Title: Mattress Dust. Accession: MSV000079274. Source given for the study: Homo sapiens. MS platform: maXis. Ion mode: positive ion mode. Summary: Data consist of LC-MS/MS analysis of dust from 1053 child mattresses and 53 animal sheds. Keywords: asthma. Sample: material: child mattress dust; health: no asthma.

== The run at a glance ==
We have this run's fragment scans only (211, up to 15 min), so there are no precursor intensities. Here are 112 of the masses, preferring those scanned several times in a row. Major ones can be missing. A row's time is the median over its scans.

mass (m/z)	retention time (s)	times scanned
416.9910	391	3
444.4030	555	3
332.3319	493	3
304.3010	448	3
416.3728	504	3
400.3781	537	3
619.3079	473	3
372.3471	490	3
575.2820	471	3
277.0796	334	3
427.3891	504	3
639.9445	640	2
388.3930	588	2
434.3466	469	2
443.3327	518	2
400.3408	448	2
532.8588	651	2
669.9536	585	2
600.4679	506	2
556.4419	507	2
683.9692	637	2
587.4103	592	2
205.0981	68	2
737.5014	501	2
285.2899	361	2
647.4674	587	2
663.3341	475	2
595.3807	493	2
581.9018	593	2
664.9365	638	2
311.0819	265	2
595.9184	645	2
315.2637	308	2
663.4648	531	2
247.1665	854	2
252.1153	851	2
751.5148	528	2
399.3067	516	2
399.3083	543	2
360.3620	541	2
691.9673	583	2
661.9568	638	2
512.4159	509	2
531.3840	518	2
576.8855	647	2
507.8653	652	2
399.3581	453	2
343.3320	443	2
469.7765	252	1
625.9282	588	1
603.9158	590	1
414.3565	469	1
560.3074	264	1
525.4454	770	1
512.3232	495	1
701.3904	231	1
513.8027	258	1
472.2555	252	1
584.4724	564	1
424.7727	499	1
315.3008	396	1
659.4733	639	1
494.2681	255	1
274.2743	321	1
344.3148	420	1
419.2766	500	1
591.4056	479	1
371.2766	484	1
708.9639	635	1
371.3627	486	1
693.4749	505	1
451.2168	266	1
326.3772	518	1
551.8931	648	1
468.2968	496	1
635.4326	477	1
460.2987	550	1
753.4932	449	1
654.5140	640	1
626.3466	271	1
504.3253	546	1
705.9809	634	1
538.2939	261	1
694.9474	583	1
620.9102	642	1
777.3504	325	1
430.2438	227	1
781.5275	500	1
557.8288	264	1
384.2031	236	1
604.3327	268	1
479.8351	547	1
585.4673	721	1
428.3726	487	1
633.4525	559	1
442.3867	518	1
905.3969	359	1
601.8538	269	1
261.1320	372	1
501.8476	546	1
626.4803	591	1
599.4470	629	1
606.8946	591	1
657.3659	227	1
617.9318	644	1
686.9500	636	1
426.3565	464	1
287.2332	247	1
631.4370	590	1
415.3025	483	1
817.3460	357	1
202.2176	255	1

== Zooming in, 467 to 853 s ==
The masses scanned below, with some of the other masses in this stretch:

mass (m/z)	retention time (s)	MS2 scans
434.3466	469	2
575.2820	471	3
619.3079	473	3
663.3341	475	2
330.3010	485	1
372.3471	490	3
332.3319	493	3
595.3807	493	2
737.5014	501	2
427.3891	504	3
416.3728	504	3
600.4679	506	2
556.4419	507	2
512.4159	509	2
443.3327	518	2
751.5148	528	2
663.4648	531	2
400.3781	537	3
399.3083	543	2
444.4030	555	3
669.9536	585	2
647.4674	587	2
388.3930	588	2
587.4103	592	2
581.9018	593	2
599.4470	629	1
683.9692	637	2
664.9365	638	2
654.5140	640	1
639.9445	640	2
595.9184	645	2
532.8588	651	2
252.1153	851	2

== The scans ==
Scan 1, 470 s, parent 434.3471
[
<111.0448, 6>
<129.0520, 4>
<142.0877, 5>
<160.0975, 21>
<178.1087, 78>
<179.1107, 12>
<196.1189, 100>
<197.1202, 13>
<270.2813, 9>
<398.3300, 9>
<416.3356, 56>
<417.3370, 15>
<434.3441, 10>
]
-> [M+H]+ of C23H47NO6; a weak lead is CCCCCCCCCCCCCCCC(=O)N(C)CC(O)C(O)C(O)C(O)CO or something close to it. Likely class: Fatty Acyls.
Assigned peaks:
- m/z 111.0448 C6H7O2+
- m/z 142.0877 C7H12NO2+
- m/z 160.0975 C7H14NO3+
- m/z 178.1087 C7H16NO4+
- m/z 196.1189 C7H18NO5+
- m/z 270.2813 C17H36NO+ (C6H12O5 lost)
- m/z 398.3300 C23H44NO4+ (2 H2O lost)
- m/z 416.3356 C23H46NO5+ (H2O lost)
- m/z 434.3441 C23H48NO6+ precursor

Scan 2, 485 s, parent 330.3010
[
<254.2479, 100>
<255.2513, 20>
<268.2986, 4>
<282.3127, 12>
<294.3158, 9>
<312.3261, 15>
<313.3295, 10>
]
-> Tentative composition C19H40NO3+.
Assigned peaks:
- m/z 254.2479 C16H32NO+ (C3H8O2 lost)
- m/z 268.2986 C18H38N+ (CH2O3 lost)

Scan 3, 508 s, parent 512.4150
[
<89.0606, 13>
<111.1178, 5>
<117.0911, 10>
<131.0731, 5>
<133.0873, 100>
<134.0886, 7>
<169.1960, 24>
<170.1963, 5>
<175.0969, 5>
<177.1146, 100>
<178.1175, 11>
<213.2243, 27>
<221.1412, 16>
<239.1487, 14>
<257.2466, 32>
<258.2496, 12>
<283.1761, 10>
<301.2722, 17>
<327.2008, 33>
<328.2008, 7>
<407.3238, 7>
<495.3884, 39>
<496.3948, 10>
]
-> Tentative composition C26H58NO8+. Likely class: Organooxygen compounds.
Assigned peaks:
- m/z 89.0606 C4H9O2+
- m/z 111.1178 C8H15+
- m/z 117.0911 C6H13O2+
- m/z 169.1960 C12H25+
- m/z 175.0969 C8H15O4+
- m/z 239.1487 C10H23O6+
- m/z 257.2466 C16H33O2+
- m/z 283.1761 C12H27O7+
- m/z 327.2008 C14H31O8+ (C12H27N lost)
- m/z 495.3884 C26H55O8+ (NH3 lost)

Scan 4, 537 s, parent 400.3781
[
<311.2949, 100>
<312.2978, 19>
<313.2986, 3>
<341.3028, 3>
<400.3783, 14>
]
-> [M]+ of C24H50NO3; a weak lead is 2-hydroxyethyl-dimethyl-(2-octadecanoyloxyethyl)azanium, CCCCCCCCCCCCCCCCCC(=O)OCC[N+](C)(C)CCO or something close to it.
Assigned peaks:
- m/z 311.2949 C20H39O2+ (C4H11NO lost)
- m/z 400.3783 C24H50NO3+ precursor

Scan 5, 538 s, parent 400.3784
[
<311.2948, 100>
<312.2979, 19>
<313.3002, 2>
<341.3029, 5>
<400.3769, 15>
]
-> [M]+ of C24H50NO3; a weak lead is 2-hydroxyethyl-dimethyl-(2-octadecanoyloxyethyl)azanium, CCCCCCCCCCCCCCCCCC(=O)OCC[N+](C)(C)CCO or something close to it.
Assigned peaks:
- m/z 311.2948 C20H39O2+ (C4H11NO lost)
- m/z 341.3029 C21H41O3+ (C3H9N lost)
- m/z 400.3769 C24H50NO3+ precursor

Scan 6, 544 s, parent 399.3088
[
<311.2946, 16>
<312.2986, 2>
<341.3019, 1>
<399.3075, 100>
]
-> [M+Na]+ of C21H44O5; a weak lead is 2-[2-[2-(2-tridecan-7-yloxyethoxy)ethoxy]ethoxy]ethanol, CCCCCCC(CCCCCC)OCCOCCOCCOCCO or something close to it. Likely class: Organooxygen compounds. Another ion of the same compound would help confirm this.
Assigned peaks:
- m/z 311.2946 C20H39O2+
- m/z 341.3019 C21H41O3+
- m/z 399.3075 C21H44NaO5+ precursor

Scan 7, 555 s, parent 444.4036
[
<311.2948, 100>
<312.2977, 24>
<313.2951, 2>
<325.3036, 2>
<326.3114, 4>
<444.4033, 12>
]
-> Tentative composition C26H54NO4+.
Assigned peaks:
- m/z 311.2948 C20H39O2+ (C6H15NO2 lost)
- m/z 444.4033 C26H54NO4+ precursor
Possible structures for C26H54NO4 [M]+ (probability):
- CCCCCCCCCCCCCCCCCC(=O)OCC[N+](C)(C)CCOCCO (in silico) 0.11
- other 0.89

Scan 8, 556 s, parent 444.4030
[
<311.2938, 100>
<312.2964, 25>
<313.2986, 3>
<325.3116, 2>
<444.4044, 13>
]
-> Tentative composition C26H54NO4+.
Assigned peaks:
- m/z 311.2938 C20H39O2+ (C6H15NO2 lost)
- m/z 444.4044 C26H54NO4+ precursor
Possible structures for C26H54NO4 [M]+ (probability):
- CCCCCCCCCCCCCCCCCC(=O)OCC[N+](C)(C)CCOCCO (in silico) 0.11
- other 0.89

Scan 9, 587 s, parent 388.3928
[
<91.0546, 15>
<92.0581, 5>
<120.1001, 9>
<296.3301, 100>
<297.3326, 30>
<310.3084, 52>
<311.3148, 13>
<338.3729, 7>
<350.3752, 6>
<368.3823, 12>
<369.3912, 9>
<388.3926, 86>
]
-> Likely N-Benzyldimethylstearyl ammonium, CCCCCCCCCCCCCCCCCC[N+](C)(C)Cc1ccccc1 or a close isomer (C27H50N, [M]+). Likely class: Benzene and substituted derivatives.
Assigned peaks:
- m/z 91.0546 C7H7+
- m/z 296.3301 C20H42N+ (C7H8 lost)
- m/z 350.3752 C24H48N+ (C3H2 lost)
- m/z 388.3926 C27H50N+ precursor

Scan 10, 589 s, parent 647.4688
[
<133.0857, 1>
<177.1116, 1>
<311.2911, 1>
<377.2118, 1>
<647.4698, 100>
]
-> Ion C33H68NaO10+, likely [M+Na]+ of C33H68O10; structure open. This scan alone may not settle the call.
Assigned peaks:
- m/z 311.2911 C20H39O2+
- m/z 377.2118 C16H34NaO8+
- m/z 647.4698 C33H68NaO10+ precursor
Possible structures for C33H68O10 [M+Na]+ (probability):
- CCCCCCCCCCCCCCCOCCOCCOCCOCCOCCOCCOCCOCCOCCO 0.17
- CCCCCCCCCCCCOCC(C)OCC(C)OCC(C)OCCOCCOCCOCCOCCOCCO 0.07
- CCCCCCCCCCCCCOCCOCCOCCOCCOCCOCCOCCOCCOCCOCC 0.06
- other 0.70

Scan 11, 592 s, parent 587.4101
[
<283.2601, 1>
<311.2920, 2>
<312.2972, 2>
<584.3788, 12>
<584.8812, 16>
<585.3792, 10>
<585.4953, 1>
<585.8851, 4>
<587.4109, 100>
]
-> The ion is C30H60NaO9+. Another ion of the same compound would help confirm this.

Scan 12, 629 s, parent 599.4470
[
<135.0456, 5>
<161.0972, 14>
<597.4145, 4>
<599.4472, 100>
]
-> Ion C32H64NaO8+, likely [M+Na]+ of C32H64O8; structure open. Another ion of the same compound would help confirm this.
Assigned peaks:
- m/z 135.0456 C8H7O2+
- m/z 161.0972 C11H13O+
- m/z 599.4472 C32H64NaO8+ precursor

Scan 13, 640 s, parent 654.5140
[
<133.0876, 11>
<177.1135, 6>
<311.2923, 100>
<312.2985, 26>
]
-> Likely CCCCCCCCCCCCCCCCCC(=O)OCCOCCOCCOCCOCCOCCOCCOCCO or a close isomer (C34H68O10, [M+NH4]+).
Assigned peaks:
- m/z 311.2923 C20H39O2+

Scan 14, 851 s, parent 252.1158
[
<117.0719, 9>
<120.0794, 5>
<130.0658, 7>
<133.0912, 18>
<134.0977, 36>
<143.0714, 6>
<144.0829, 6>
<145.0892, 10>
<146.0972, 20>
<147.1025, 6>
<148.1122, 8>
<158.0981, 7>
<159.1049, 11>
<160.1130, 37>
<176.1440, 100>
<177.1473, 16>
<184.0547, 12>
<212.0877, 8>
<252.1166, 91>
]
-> Precursor loses C5H8 to 184.0547. Ranked ion formulas (unconfirmed): C12H18N3OS+ 0.55. Top candidate: [M+H]+ of C12H17N3OS. Assuming C12H18N3OS+: peaks explained: 184.0547 C7H10N3OS+, 176.1440 C12H18N+, 160.1130 C11H14N+, 148.1122 C10H14N+, 146.0972 C10H12N+, 144.0829 C7H14NS+, 134.0977 C9H12N+, 130.0658 C9H8N+, 120.0794 C8H10N+, 117.0719 C6H13S+. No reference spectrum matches.

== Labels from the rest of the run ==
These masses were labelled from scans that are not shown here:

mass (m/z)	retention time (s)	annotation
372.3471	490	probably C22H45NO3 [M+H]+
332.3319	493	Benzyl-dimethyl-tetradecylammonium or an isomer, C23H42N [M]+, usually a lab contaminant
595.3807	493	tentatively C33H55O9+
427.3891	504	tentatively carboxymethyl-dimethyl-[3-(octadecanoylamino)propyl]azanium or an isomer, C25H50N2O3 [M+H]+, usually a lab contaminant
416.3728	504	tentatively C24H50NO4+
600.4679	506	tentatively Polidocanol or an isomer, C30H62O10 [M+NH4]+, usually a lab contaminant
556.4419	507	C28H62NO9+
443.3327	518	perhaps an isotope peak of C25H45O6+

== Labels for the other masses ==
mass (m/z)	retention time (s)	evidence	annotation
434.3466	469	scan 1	tentatively CCCCCCCCCCCCCCCC(=O)N(C)CC(O)C(O)C(O)C(O)CO or an isomer, C23H47NO6 [M+H]+, usually a lab contaminant
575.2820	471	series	probably an ethoxylated polymer, one of a series with steps of C2H4O
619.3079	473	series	probably an ethoxylated polymer, one of a series with steps of C2H4O
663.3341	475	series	probably an ethoxylated polymer, one of a series with steps of C2H4O
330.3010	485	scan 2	tentatively C19H40NO3+
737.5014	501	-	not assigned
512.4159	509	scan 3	tentatively C26H58NO8+
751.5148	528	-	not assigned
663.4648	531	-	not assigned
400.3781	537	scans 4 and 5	tentatively 2-hydroxyethyl-dimethyl-(2-octadecanoyloxyethyl)azanium or an isomer, C24H50NO3 [M]+, usually a lab contaminant
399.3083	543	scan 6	tentatively 2-[2-[2-(2-tridecan-7-yloxyethoxy)ethoxy]ethoxy]ethanol or an isomer, C21H44O5 [M+Na]+, usually a lab contaminant
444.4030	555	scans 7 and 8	tentatively C26H54NO4+
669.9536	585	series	probably an ethoxylated polymer, one of a series with steps of C2H4O
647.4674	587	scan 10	probably C33H68O10 [M+Na]+
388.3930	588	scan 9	likely N-Benzyldimethylstearyl ammonium or an isomer, C27H50N [M]+, usually a lab contaminant
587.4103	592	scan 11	probably C30H60NaO9+
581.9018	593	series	probably an ethoxylated polymer, one of a series with steps of C2H4O
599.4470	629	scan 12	probably C32H64O8 [M+Na]+
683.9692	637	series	probably an ethoxylated polymer, one of a series with steps of C2H4O
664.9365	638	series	probably an ethoxylated polymer, one of a series with steps of C2H4O
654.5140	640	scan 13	likely CCCCCCCCCCCCCCCCCC(=O)OCCOCCOCCOCCOCCOCCOCCOCCO or an isomer, C34H68O10 [M+NH4]+, usually a lab contaminant
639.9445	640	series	probably an ethoxylated polymer, one of a series with steps of C2H4O
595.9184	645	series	probably an ethoxylated polymer, one of a series with steps of C2H4O
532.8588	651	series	probably an ethoxylated polymer, one of a series with steps of C2H4O
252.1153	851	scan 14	not assigned